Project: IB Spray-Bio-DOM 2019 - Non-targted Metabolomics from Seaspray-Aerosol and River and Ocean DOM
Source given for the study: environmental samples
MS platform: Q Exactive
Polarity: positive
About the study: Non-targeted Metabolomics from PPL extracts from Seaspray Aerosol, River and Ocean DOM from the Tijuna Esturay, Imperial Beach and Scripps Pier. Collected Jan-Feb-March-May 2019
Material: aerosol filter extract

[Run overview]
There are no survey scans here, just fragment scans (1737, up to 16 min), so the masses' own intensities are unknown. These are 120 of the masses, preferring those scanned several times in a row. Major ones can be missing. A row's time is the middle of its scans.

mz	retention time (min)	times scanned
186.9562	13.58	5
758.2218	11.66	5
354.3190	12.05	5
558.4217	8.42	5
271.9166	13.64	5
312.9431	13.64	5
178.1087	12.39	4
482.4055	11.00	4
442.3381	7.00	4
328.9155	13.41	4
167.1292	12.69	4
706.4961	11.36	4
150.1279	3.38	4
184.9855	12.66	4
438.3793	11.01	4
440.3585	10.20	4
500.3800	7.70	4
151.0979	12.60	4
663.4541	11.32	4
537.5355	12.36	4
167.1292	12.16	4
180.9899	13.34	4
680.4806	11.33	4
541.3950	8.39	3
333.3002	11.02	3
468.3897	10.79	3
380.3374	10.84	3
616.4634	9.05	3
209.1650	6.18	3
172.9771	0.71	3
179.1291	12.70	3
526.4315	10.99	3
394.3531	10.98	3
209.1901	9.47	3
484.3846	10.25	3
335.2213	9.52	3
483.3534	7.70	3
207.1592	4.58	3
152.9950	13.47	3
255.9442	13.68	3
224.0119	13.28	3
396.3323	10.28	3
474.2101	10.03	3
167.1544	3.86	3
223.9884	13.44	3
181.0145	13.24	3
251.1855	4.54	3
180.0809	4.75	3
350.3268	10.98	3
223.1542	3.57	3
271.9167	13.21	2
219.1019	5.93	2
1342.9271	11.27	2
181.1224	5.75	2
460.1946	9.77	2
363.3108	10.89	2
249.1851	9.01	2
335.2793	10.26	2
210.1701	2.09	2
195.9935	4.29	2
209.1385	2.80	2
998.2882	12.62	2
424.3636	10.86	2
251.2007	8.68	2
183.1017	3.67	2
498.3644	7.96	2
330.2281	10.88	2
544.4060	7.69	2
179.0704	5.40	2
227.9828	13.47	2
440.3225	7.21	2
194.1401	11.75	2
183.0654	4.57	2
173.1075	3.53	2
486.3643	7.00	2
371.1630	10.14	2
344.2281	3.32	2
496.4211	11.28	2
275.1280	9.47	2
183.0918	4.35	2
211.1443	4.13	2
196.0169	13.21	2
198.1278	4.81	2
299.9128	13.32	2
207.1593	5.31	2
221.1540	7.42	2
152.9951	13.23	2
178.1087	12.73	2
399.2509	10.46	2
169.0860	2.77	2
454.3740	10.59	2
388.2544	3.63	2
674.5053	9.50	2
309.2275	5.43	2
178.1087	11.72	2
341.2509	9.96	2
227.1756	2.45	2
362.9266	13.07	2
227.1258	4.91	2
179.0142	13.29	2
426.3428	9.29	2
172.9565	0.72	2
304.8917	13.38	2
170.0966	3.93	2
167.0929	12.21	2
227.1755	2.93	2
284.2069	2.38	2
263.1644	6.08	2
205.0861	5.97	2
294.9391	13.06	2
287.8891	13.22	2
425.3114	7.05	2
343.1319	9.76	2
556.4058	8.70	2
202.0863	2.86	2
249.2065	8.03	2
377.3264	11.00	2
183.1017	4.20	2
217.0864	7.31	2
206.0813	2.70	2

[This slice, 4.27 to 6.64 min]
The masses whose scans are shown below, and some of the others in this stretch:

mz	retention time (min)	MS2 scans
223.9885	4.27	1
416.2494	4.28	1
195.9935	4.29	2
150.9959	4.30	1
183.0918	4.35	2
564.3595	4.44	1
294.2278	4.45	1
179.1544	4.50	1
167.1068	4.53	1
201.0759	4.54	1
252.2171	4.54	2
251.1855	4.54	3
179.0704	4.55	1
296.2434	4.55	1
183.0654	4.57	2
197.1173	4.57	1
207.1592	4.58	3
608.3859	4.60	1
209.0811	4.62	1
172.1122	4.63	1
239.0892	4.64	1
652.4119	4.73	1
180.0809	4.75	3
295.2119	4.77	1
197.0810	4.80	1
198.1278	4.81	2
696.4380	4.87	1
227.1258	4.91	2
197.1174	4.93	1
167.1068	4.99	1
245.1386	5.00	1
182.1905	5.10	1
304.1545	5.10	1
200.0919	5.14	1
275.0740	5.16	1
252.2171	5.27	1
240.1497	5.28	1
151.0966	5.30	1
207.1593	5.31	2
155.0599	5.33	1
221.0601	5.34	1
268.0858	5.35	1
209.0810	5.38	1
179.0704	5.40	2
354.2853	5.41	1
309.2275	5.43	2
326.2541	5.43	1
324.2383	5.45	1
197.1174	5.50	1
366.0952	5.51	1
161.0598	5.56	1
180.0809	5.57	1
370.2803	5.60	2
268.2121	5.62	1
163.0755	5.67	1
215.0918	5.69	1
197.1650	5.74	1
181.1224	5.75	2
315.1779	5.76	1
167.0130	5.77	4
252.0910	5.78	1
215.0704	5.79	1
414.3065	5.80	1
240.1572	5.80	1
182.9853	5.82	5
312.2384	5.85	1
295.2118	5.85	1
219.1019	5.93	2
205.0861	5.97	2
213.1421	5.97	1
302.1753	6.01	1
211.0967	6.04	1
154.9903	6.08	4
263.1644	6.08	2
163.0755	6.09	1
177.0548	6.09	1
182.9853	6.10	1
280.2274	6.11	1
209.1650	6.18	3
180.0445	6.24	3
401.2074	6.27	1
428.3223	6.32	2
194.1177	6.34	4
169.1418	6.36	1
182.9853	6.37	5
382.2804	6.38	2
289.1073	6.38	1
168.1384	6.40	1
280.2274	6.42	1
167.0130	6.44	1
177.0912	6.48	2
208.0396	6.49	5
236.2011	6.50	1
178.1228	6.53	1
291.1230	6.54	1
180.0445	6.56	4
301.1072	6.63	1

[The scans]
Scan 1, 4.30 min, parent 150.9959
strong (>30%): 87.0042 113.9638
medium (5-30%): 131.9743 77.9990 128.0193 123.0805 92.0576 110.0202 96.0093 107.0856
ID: Unassigned.

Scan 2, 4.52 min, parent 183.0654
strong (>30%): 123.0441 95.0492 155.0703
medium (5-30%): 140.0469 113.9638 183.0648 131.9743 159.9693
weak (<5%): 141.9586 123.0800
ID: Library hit: Syringaldehyde; C9H10O4; [M+H]+; COc1cc(C=O)cc(OC)c1O.
Annotated peaks:
- 95.0492 C6H7O+ (C3H4O3 lost)
- 123.0441 C7H7O2+ (C2H4O2 lost)
- 140.0469 C7H8O3+•
- 155.0703 C8H11O3+ (CO lost)
- 183.0648 C9H11O4+ (precursor)

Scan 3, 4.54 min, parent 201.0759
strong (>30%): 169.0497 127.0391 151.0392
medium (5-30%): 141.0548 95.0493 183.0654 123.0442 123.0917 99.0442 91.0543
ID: Likely formula C9H12O5 ([M+H]+, ion C9H13O5+). Confidence 0.84.
Annotated peaks:
- 91.0543 C7H7+
- 95.0493 C6H7O+
- 99.0442 C5H7O2+
- 123.0442 C7H7O2+ (C2H6O3 lost)
- 127.0391 C6H7O3+ (C3H6O2 lost)
- 141.0548 C7H9O3+ (C2H4O2 lost)
- 151.0392 C8H7O3+
- 169.0497 C8H9O4+ (CH4O lost)
- 183.0654 C9H11O4+ (H2O lost)

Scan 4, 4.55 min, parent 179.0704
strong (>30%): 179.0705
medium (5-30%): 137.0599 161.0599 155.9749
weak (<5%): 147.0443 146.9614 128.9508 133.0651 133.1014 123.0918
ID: Likely formula C10H10O3 ([M+H]+, ion C10H11O3+). Confidence 0.81.
Annotated peaks:
- 133.0651 C9H9O+ (CH2O2 lost)
- 137.0599 C8H9O2+ (C2H2O lost)
- 147.0443 C9H7O2+ (CH4O lost)
- 161.0599 C10H9O2+ (H2O lost)
- 179.0705 C10H11O3+ (precursor)

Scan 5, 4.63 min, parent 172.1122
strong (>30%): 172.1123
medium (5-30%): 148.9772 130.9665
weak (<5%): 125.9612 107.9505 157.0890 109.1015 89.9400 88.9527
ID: Reads as inorganic or metal-containing ion. Confidence 0.80.

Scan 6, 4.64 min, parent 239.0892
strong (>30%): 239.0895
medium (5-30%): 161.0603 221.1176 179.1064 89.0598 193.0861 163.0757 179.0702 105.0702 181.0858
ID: Composition C10H16NaO5+; not identified further. Another ion of the same compound would help confirm this. Confidence 0.98.
Annotated peaks:
- 89.0598 C4H9O2+
- 105.0702 C8H9+
- 161.0603 C10H9O2+
- 163.0757 C10H11O2+
- 179.0702 C10H11O3+
- 181.0858 C10H13O3+
- 239.0895 C10H16NaO5+ (precursor)

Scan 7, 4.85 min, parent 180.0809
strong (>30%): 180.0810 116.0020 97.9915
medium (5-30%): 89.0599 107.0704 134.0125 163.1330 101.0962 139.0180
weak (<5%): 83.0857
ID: Best ion formula, uncertain: C13H10N+. Possibly formed in the source. Some main peaks are unassigned, so the spectrum may be mixed.

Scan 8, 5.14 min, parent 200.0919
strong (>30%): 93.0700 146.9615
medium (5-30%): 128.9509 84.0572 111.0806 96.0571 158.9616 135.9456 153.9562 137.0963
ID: Composition C9H14NO4+; not identified further. Confidence 1.00.
Annotated peaks:
- 93.0700 C7H9+
- 111.0806 C7H11O+ (C2H3NO3 lost)

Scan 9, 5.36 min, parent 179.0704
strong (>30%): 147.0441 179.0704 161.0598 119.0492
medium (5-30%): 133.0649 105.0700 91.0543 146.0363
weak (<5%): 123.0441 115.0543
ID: [M+H]+ of Coniferyl aldehyde (C10H10O3); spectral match. COc1cc(C=CC=O)ccc1O. Belongs to Benzenoids / Phenols.
Annotated peaks:
- 91.0543 C7H7+ benzyl/tropylium
- 105.0700 C8H9+ (C2H2O3 lost)
- 115.0543 C9H7+ (CH2O2 + H2O lost)
- 119.0492 C8H7O+ (C2H4O2 lost)
- 123.0441 C7H7O2+ (*c1ccc(O)c(OC)c1)
- 133.0649 C9H9O+ (CH2O2 lost)
- 147.0441 C9H7O2+ coumaroyl acylium
- 161.0598 C10H9O2+ (H2O lost)
- 179.0704 C10H11O3+ (precursor)

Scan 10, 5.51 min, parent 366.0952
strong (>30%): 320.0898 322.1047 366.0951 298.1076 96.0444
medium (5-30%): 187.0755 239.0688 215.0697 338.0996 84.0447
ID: Best ion formula, uncertain: C18H17NNaO6+. Another ion of the same compound would help confirm this. Confidence 0.67.
Annotated peaks:
- 84.0447 C4H6NO+
- 96.0444 C5H6NO+
- 187.0755 C12H11O2+
- 215.0697 C13H11O3+
- 239.0688 C13H12NaO3+
- 298.1076 C17H16NO4+ (CHNaO2 lost)
- 320.0898 C17H15NNaO4+ (CH2O2 lost)
- 322.1047 C17H17NNaO4+ (CO2 lost)
- 338.0996 C17H17NNaO5+ (CO lost)
- 366.0951 C18H17NNaO6+ (precursor)

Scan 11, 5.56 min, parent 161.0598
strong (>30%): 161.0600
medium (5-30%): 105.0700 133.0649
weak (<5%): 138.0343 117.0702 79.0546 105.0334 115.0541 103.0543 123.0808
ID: Composition C10H9O2+; not identified further. Confidence 1.00.
Annotated peaks:
- 79.0546 C6H7+ (C4H2O2 lost)
- 103.0543 C8H7+ (C2H2O2 lost)
- 105.0334 C7H5O+ (C3H4O lost)
- 105.0700 C8H9+ (C2O2 lost)
- 115.0541 C9H7+ (CH2O2 lost)
- 117.0702 C9H9+ (CO2 lost)
- 133.0649 C9H9O+ (CO lost)
- 161.0600 C10H9O2+ (precursor)

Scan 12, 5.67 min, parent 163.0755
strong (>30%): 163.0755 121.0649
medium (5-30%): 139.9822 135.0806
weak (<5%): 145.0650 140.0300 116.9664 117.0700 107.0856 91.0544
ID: Composition C10H11O2+; not identified further. Confidence 1.00.
Annotated peaks:
- 107.0856 C8H11+ (C2O2 lost)
- 117.0700 C9H9+ (CH2O2 lost)
- 121.0649 C8H9O+ (C2H2O lost)
- 135.0806 C9H11O+ (CO lost)
- 145.0650 C10H9O+ (H2O lost)
- 163.0755 C10H11O2+ (precursor)

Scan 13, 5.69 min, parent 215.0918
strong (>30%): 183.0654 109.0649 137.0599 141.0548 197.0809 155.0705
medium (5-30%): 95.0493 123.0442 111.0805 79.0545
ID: Likely formula C10H14O5 ([M+H]+, ion C10H15O5+). Confidence 0.96.
Annotated peaks:
- 79.0545 C6H7+
- 95.0493 C6H7O+
- 109.0649 C7H9O+
- 111.0805 C7H11O+
- 123.0442 C7H7O2+ (C3H8O3 lost)
- 137.0599 C8H9O2+ (C2H6O3 lost)
- 141.0548 C7H9O3+ (C3H6O2 lost)
- 155.0705 C8H11O3+ (C2H4O2 lost)
- 183.0654 C9H11O4+ (CH4O lost)
- 197.0809 C10H13O4+ (H2O lost)

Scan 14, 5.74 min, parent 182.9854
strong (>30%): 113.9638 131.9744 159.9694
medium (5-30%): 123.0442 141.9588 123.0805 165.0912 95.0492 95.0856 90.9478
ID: Reads as iron adduct ion (FeC5H7N2O2+). A better scan would help confirm this. Confidence 0.92.

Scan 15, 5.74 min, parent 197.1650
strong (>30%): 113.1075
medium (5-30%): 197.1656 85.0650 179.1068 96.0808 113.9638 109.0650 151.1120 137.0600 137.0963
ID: Likely formula C11H20N2O ([M+H]+, ion C11H21N2O+). Confidence 0.90.
Annotated peaks:
- 85.0650 C5H9O+
- 96.0808 C6H10N+
- 109.0650 C7H9O+ (C4H12N2 lost)
- 113.1075 C6H13N2+ (C5H8O lost)
- 137.0963 C9H13O+ (C2H8N2 lost)
- 151.1120 C10H15O+ (CH6N2 lost)
- 197.1656 C11H21N2O+ (precursor)

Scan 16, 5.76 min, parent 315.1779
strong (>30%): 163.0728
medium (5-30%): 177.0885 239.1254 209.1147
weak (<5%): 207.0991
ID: Likely formula C14H28O6 ([M+Na]+, ion C14H28NaO6+). Another ion of the same compound would help confirm this. Confidence 0.81.
Annotated peaks:
- 209.1147 C10H18NaO3+
- 239.1254 C11H20NaO4+ (C3H8O2 lost)

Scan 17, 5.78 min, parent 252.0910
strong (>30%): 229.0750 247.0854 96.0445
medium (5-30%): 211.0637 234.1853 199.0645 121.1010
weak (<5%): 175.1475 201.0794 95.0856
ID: Reads as metal adduct ion. A better scan would help confirm this. Confidence 0.74.

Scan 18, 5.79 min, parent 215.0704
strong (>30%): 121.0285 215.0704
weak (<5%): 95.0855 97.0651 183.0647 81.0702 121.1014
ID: Composition C13H11O3+; not identified further. Confidence 1.00. Likely class: Benzene and substituted derivatives.
Annotated peaks:
- 121.0285 C7H5O2+ (C6H6O lost)
- 215.0704 C13H11O3+ (precursor)

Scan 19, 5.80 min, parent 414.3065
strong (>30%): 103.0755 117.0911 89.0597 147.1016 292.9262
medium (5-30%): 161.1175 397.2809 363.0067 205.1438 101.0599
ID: Likely formula C19H40O8 ([M+NH4]+, ion C19H44NO8+). Confidence 0.89. Likely class: Organooxygen compounds.
Annotated peaks:
- 89.0597 C4H9O2+
- 101.0599 C5H9O2+
- 103.0755 C5H11O2+
- 117.0911 C6H13O2+
- 147.1016 C7H15O3+
- 161.1175 C8H17O3+
- 205.1438 C10H21O4+
- 397.2809 C19H41O8+ (NH3 lost)

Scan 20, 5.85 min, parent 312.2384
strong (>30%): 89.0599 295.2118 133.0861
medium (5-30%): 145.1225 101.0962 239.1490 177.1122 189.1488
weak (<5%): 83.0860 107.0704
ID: Likely 2-[2-[2-[2-(2-butoxyethoxy)ethoxy]ethoxy]ethoxy]ethanol, CCCCOCCOCCOCCOCCOCCO (C14H30O6, [M+NH4]+). Confidence 0.73.
Annotated peaks:
- 89.0599 C4H9O2+ (*CCOCCO)
- 101.0962 C6H13O+ (*CCOCCCC)
- 133.0861 C6H13O3+ (*CCOCCOCCO)
- 145.1225 C8H17O2+ (*CCOCCOCCCC)
- 239.1490 C10H23O6+ (*OCCOCCOCCOCCOCCO)
- 295.2118 C14H31O6+ (NH3 lost)
Possible structures for C14H30O6 [M+NH4]+ (probability):
- 2-[2-[2-[2-(2-butoxyethoxy)ethoxy]ethoxy]ethoxy]ethanol, CCCCOCCOCCOCCOCCOCCO 73%
- other 27%

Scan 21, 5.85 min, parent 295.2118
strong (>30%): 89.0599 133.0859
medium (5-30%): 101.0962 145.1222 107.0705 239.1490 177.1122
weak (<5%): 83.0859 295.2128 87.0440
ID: Comes out with scan 20, and the two masses fit one molecule, C14H30O6, as [M+NH4]+ there and [M+H]+ here. Tentatively 2-[2-[2-[2-(2-butoxyethoxy)ethoxy]ethoxy]ethoxy]ethanol, CCCCOCCOCCOCCOCCOCCO (C14H30O6, [M+H]+). Confidence 0.69. Likely class: Organooxygen compounds.
Annotated peaks:
- 83.0859 C6H11+
- 89.0599 C4H9O2+
- 101.0962 C6H13O+
- 107.0705 C4H11O3+
- 133.0859 C6H13O3+
- 145.1222 C8H17O2+
- 177.1122 C8H17O4+
- 239.1490 C10H23O6+ (C4H8 lost)
- 295.2128 C14H31O6+ (precursor)
Possible structures for C14H30O6 [M+H]+ (probability):
- 2-[2-[2-[2-(2-butoxyethoxy)ethoxy]ethoxy]ethoxy]ethanol, CCCCOCCOCCOCCOCCOCCO 69%
- other 31%

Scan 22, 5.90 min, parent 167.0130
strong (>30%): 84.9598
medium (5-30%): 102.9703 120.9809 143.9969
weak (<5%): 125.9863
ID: Reads as inorganic or metal-containing ion. Confidence 0.80.

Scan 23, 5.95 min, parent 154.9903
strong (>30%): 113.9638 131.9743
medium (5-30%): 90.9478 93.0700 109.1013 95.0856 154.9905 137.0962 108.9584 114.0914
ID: Reads as iron adduct ion (FeC4H7N2O+). Confidence 0.92.

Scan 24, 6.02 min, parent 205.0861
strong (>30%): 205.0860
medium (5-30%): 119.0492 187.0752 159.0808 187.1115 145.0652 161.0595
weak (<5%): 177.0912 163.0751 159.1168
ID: Composition C12H13O3+; not identified further. Confidence 1.00.
Annotated peaks:
- 119.0492 C8H7O+ (C4H6O2 lost)
- 145.0652 C10H9O+ (C2H4O2 lost)
- 159.0808 C11H11O+ (CH2O2 lost)
- 161.0595 C10H9O2+ (C2H4O lost)
- 163.0751 C10H11O2+ (C2H2O lost)
- 177.0912 C11H13O2+ (CO lost)
- 187.0752 C12H11O2+ (H2O lost)
- 205.0860 C12H13O3+ (precursor)

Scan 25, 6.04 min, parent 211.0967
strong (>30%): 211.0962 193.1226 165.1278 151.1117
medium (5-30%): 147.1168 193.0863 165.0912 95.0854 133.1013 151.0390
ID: Composition C11H15O4+; not identified further. Confidence 0.99.
Annotated peaks:
- 95.0854 C7H11+
- 133.1013 C10H13+ (CH2O4 lost)
- 151.0390 C8H7O3+ (C3H8O lost)
- 165.0912 C10H13O2+ (CH2O2 lost)
- 193.0863 C11H13O3+ (H2O lost)
- 211.0962 C11H15O4+ (precursor)

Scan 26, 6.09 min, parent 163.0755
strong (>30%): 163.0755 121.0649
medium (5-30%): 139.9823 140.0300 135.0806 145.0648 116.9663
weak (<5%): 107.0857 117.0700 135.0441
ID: Composition C10H11O2+; not identified further. Confidence 1.00.
Annotated peaks:
- 107.0857 C8H11+ (C2O2 lost)
- 117.0700 C9H9+ (CH2O2 lost)
- 121.0649 C8H9O+ (C2H2O lost)
- 135.0441 C8H7O2+ (C2H4 lost)
- 135.0806 C9H11O+ (CO lost)
- 145.0648 C10H9O+ (H2O lost)
- 163.0755 C10H11O2+ (precursor)

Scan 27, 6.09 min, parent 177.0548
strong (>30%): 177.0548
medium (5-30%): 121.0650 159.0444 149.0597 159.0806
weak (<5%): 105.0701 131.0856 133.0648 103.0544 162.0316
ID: Composition C10H9O3+; not identified further. Confidence 1.00.
Annotated peaks:
- 103.0544 C8H7+ (C2H2O3 lost)
- 105.0701 C8H9+ (C2O3 lost)
- 121.0650 C8H9O+ (C2O2 lost)
- 133.0648 C9H9O+ (CO2 lost)
- 149.0597 C9H9O2+ (CO lost)
- 159.0444 C10H7O2+ (H2O lost)
- 162.0316 C9H6O3+•
- 177.0548 C10H9O3+ (precursor)

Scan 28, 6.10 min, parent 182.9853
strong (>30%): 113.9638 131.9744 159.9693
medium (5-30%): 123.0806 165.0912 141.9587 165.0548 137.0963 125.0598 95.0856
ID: Reads as inorganic or metal-containing ion. A better scan would help confirm this. Confidence 0.78.

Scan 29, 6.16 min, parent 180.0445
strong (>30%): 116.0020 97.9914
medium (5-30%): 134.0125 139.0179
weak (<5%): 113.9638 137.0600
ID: Reads as calcium adduct ion (CaC6H10N3O+). Confidence 0.79.

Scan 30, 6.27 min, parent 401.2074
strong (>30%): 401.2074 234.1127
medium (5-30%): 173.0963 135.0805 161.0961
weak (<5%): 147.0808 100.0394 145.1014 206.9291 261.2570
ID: Likely formula C22H28N2O5 ([M+H]+, ion C22H29N2O5+). Confidence 0.88.
Annotated peaks:
- 100.0394 C4H6NO2+
- 135.0805 C9H11O+
- 145.1014 C11H13+
- 147.0808 C10H11O+
- 161.0961 C11H13O+
- 173.0963 C12H13O+
- 234.1127 C13H16NO3+
- 401.2074 C22H29N2O5+ (precursor)
Possible structures for C22H28N2O5 [M+H]+ (probability):
- CC(Cc1ccc(OCC2CNC(=O)O2)cc1)NCC(O)COc1ccccc1 (in silico) 20%
- other 80%

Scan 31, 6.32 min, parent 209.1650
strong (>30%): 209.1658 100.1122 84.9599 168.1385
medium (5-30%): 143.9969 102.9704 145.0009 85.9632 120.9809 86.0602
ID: Composition C12H21N2O+; not identified further. A better scan would help confirm this. Confidence 0.92.
Annotated peaks:
- 86.0602 C4H8NO+
- 100.1122 C6H14N+
- 168.1385 C10H18NO+ (C2H3N lost)
- 209.1658 C12H21N2O+ (precursor)

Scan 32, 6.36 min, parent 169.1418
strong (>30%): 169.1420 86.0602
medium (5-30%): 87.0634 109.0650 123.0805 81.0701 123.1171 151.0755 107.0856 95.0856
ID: Likely formula C10H17NO ([M+H]+, ion C10H18NO+). What was isolated is the M+1 isotope of that ion. Confidence 0.70.

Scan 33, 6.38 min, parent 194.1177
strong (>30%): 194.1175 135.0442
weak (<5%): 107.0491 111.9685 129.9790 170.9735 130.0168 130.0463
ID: Composition C11H16NO2+; not identified further. A better scan would help confirm this. Confidence 0.91.
Annotated peaks:
- 107.0491 C7H7O+ (C4H9NO lost)
- 135.0442 C8H7O2+ (C3H9N lost)
- 194.1175 C11H16NO2+ (precursor)

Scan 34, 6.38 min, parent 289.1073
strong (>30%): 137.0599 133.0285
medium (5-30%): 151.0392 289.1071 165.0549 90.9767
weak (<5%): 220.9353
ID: Likely formula C16H16O5 ([M+H]+, ion C16H17O5+). Confidence 0.99. Likely class: Stilbenes.
Annotated peaks:
- 133.0285 C8H5O2+
- 137.0599 C8H9O2+
- 151.0392 C8H7O3+
- 165.0549 C9H9O3+
- 289.1071 C16H17O5+ (precursor)
Possible structures for C16H16O5 [M+H]+ (probability):
- 1,2-bis(4-hydroxy-3-methoxyphenyl)ethanone, COc1cc(CC(=O)c2ccc(O)c(OC)c2)ccc1O 23%
- COc1ccc(C(=O)Cc2ccc(O)c(OC)c2)c(O)c1 3%
- other 74%

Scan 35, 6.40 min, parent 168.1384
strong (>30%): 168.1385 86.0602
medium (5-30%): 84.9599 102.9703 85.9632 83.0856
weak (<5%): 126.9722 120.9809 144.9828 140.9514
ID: Likely formula C10H17NO ([M+H]+, ion C10H18NO+). Confidence 0.74.
Annotated peaks:
- 83.0856 C6H11+ (C4H7NO lost)
- 86.0602 C4H8NO+ (C6H10 lost)
- 168.1385 C10H18NO+ (precursor)
Possible structures for C10H17NO [M+H]+ (probability):
- 1-Cyclohexylpyrrolidin-2-one, O=C1CCCN1C1CCCCC1 11%
- other 89%

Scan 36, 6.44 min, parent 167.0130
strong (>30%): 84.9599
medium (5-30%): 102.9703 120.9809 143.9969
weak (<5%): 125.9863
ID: Reads as inorganic or metal-containing ion. Confidence 0.80.

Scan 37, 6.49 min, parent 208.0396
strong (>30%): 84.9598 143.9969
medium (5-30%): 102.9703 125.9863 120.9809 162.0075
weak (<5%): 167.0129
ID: Reads as calcium adduct ion (CaC7H10N3O2+). Confidence 0.80.

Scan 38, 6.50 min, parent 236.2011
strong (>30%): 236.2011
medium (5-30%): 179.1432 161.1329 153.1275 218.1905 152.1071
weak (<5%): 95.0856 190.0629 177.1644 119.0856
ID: Composition C15H26NO+; not identified further. Confidence 1.00.
Annotated peaks:
- 95.0856 C7H11+
- 119.0856 C9H11+
- 152.1071 C9H14NO+ (C6H12 lost)
- 153.1275 C10H17O+ (C5H9N lost)
- 161.1329 C12H17+ (C3H9NO lost)
- 177.1644 C13H21+ (C2H5NO lost)
- 179.1432 C12H19O+ (C3H7N lost)
- 218.1905 C15H24N+ (H2O lost)
- 236.2011 C15H26NO+ (precursor)

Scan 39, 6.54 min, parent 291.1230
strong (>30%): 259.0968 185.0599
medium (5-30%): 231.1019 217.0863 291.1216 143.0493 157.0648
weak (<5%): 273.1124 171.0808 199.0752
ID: Composition C16H19O5+; not identified further. Confidence 0.99.
Annotated peaks:
- 143.0493 C10H7O+
- 157.0648 C11H9O+
- 185.0599 C12H9O2+
- 217.0863 C13H13O3+ (C3H6O2 lost)
- 231.1019 C14H15O3+ (C2H4O2 lost)
- 259.0968 C15H15O4+ (CH4O lost)
- 291.1216 C16H19O5+ (precursor)

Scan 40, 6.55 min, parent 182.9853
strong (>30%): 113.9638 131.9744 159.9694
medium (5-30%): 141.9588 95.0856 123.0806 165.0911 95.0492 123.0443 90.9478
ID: Reads as inorganic or metal-containing ion. A better scan would help confirm this. Confidence 0.78.

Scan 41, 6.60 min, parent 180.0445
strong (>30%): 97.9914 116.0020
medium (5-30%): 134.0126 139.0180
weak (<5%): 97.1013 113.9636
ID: Reads as calcium adduct ion (CaC6H10N3O+). Confidence 0.79.

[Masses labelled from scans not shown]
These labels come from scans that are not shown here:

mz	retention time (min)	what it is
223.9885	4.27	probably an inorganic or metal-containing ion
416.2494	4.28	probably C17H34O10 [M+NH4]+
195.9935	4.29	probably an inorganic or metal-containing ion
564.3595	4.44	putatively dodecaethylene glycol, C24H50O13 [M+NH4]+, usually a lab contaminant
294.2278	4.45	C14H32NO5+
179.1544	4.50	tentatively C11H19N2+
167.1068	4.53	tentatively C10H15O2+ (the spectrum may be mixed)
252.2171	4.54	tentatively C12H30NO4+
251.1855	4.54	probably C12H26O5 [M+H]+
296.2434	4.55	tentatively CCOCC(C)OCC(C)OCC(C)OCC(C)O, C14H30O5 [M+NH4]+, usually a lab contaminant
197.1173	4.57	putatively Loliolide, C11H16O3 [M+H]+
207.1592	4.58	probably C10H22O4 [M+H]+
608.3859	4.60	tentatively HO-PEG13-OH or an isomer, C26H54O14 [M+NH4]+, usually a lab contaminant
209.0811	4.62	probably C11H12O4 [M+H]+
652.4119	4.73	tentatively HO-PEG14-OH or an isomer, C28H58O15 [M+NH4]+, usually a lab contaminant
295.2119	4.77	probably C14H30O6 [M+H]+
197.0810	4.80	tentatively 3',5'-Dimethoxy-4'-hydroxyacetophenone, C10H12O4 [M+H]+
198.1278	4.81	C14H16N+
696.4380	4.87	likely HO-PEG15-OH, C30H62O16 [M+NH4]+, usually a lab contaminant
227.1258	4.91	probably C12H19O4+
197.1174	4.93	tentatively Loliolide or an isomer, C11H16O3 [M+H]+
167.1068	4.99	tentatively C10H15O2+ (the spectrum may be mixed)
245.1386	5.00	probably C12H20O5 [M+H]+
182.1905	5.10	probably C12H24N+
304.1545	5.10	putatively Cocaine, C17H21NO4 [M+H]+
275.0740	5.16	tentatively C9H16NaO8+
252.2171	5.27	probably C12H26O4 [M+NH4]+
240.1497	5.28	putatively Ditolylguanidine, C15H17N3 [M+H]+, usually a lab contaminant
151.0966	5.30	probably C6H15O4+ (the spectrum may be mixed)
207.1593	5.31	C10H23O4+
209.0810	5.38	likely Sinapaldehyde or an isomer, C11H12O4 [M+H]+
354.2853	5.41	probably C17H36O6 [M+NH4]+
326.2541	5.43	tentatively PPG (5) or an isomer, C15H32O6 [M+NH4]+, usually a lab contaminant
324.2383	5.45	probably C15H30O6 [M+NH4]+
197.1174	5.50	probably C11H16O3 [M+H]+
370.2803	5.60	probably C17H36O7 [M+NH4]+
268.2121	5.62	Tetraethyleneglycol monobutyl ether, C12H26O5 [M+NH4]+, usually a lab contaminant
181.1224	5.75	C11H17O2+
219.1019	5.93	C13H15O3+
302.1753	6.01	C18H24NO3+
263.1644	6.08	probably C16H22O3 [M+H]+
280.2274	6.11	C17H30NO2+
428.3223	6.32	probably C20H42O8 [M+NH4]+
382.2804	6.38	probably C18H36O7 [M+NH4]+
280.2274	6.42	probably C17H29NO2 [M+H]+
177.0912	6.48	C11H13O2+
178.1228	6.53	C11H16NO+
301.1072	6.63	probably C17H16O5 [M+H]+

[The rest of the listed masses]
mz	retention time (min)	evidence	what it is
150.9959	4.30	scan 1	unlabelled
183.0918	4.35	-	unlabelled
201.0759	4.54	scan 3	probably C9H12O5 [M+H]+
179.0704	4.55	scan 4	probably C10H10O3 [M+H]+
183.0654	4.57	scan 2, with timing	putatively Syringaldehyde, C9H10O4 [M+H]+, though it may just be [M+H-H2O]+ of the molecule that gives 201.0759 (C9H12O5)
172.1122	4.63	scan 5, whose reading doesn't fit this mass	unlabelled
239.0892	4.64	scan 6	probably C10H16NaO5+
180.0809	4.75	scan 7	tentatively C13H10N+ (the spectrum may be mixed)
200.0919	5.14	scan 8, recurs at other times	C9H14NO4+ (perhaps background, or a peak's tail)
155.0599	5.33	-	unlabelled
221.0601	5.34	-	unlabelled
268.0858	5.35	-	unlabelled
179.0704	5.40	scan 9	putatively Coniferyl aldehyde, C10H10O3 [M+H]+
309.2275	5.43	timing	probably [M+H]+ of the molecule that gives 326.2541 (tentatively PPG (5) or an isomer), usually a lab contaminant
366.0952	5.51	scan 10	tentatively C18H17NNaO6+
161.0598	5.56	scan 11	C10H9O2+
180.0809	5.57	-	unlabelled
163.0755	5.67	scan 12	C10H11O2+
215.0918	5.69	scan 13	probably C10H14O5 [M+H]+
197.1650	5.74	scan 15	probably C11H20N2O [M+H]+
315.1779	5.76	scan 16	probably C14H28O6 [M+Na]+
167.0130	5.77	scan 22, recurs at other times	probably an inorganic or metal-containing ion (perhaps background, or a peak's tail)
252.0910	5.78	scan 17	probably a metal adduct ion
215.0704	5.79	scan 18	C13H11O3+
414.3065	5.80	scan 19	probably C19H40O8 [M+NH4]+
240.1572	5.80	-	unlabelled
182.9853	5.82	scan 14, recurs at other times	probably an iron adduct ion (perhaps background, or a peak's tail)
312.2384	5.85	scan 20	likely 2-[2-[2-[2-(2-butoxyethoxy)ethoxy]ethoxy]ethoxy]ethanol, C14H30O6 [M+NH4]+, usually a lab contaminant
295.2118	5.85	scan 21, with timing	probably [M+H]+ of the molecule that gives 312.2384 (C14H30O6), usually a lab contaminant
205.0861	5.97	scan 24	C12H13O3+
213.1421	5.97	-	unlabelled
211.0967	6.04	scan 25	C11H15O4+
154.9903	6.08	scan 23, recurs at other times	probably an iron adduct ion (perhaps background, or a peak's tail)
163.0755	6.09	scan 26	C10H11O2+
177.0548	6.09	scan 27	C10H9O3+
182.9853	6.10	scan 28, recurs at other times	probably an inorganic or metal-containing ion (perhaps background, or a peak's tail)
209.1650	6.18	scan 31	probably C12H21N2O+
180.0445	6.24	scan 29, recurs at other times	probably a calcium adduct ion (perhaps background, or a peak's tail)
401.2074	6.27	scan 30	probably C22H28N2O5 [M+H]+
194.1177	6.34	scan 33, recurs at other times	probably C11H16NO2+ (perhaps background, or a peak's tail)
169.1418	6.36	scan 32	perhaps an isotope peak of C10H18NO+
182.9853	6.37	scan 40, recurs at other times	probably an inorganic or metal-containing ion (perhaps background, or a peak's tail)
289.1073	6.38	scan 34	probably C16H16O5 [M+H]+
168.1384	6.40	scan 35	probably C10H17NO [M+H]+
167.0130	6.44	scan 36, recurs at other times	probably an inorganic or metal-containing ion (perhaps background, or a peak's tail)
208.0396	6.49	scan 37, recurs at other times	probably a calcium adduct ion (perhaps background, or a peak's tail)
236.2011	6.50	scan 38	C15H26NO+
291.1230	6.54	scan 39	C16H19O5+
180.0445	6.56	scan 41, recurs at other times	probably a calcium adduct ion (perhaps background, or a peak's tail)

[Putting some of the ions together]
- At 5.43 min, 2 masses probably come from one molecule, tentatively PPG (5) or an isomer (C15H32O6), usually a lab contaminant: 326.2541 [M+NH4]+ and 309.2275 [M+H]+.
- At 5.85 min, 2 masses probably come from one molecule, likely 2-[2-[2-[2-(2-butoxyethoxy)ethoxy]ethoxy]ethoxy]ethanol (C14H30O6), usually a lab contaminant: 312.2384 [M+NH4]+ and 295.2118 [M+H]+.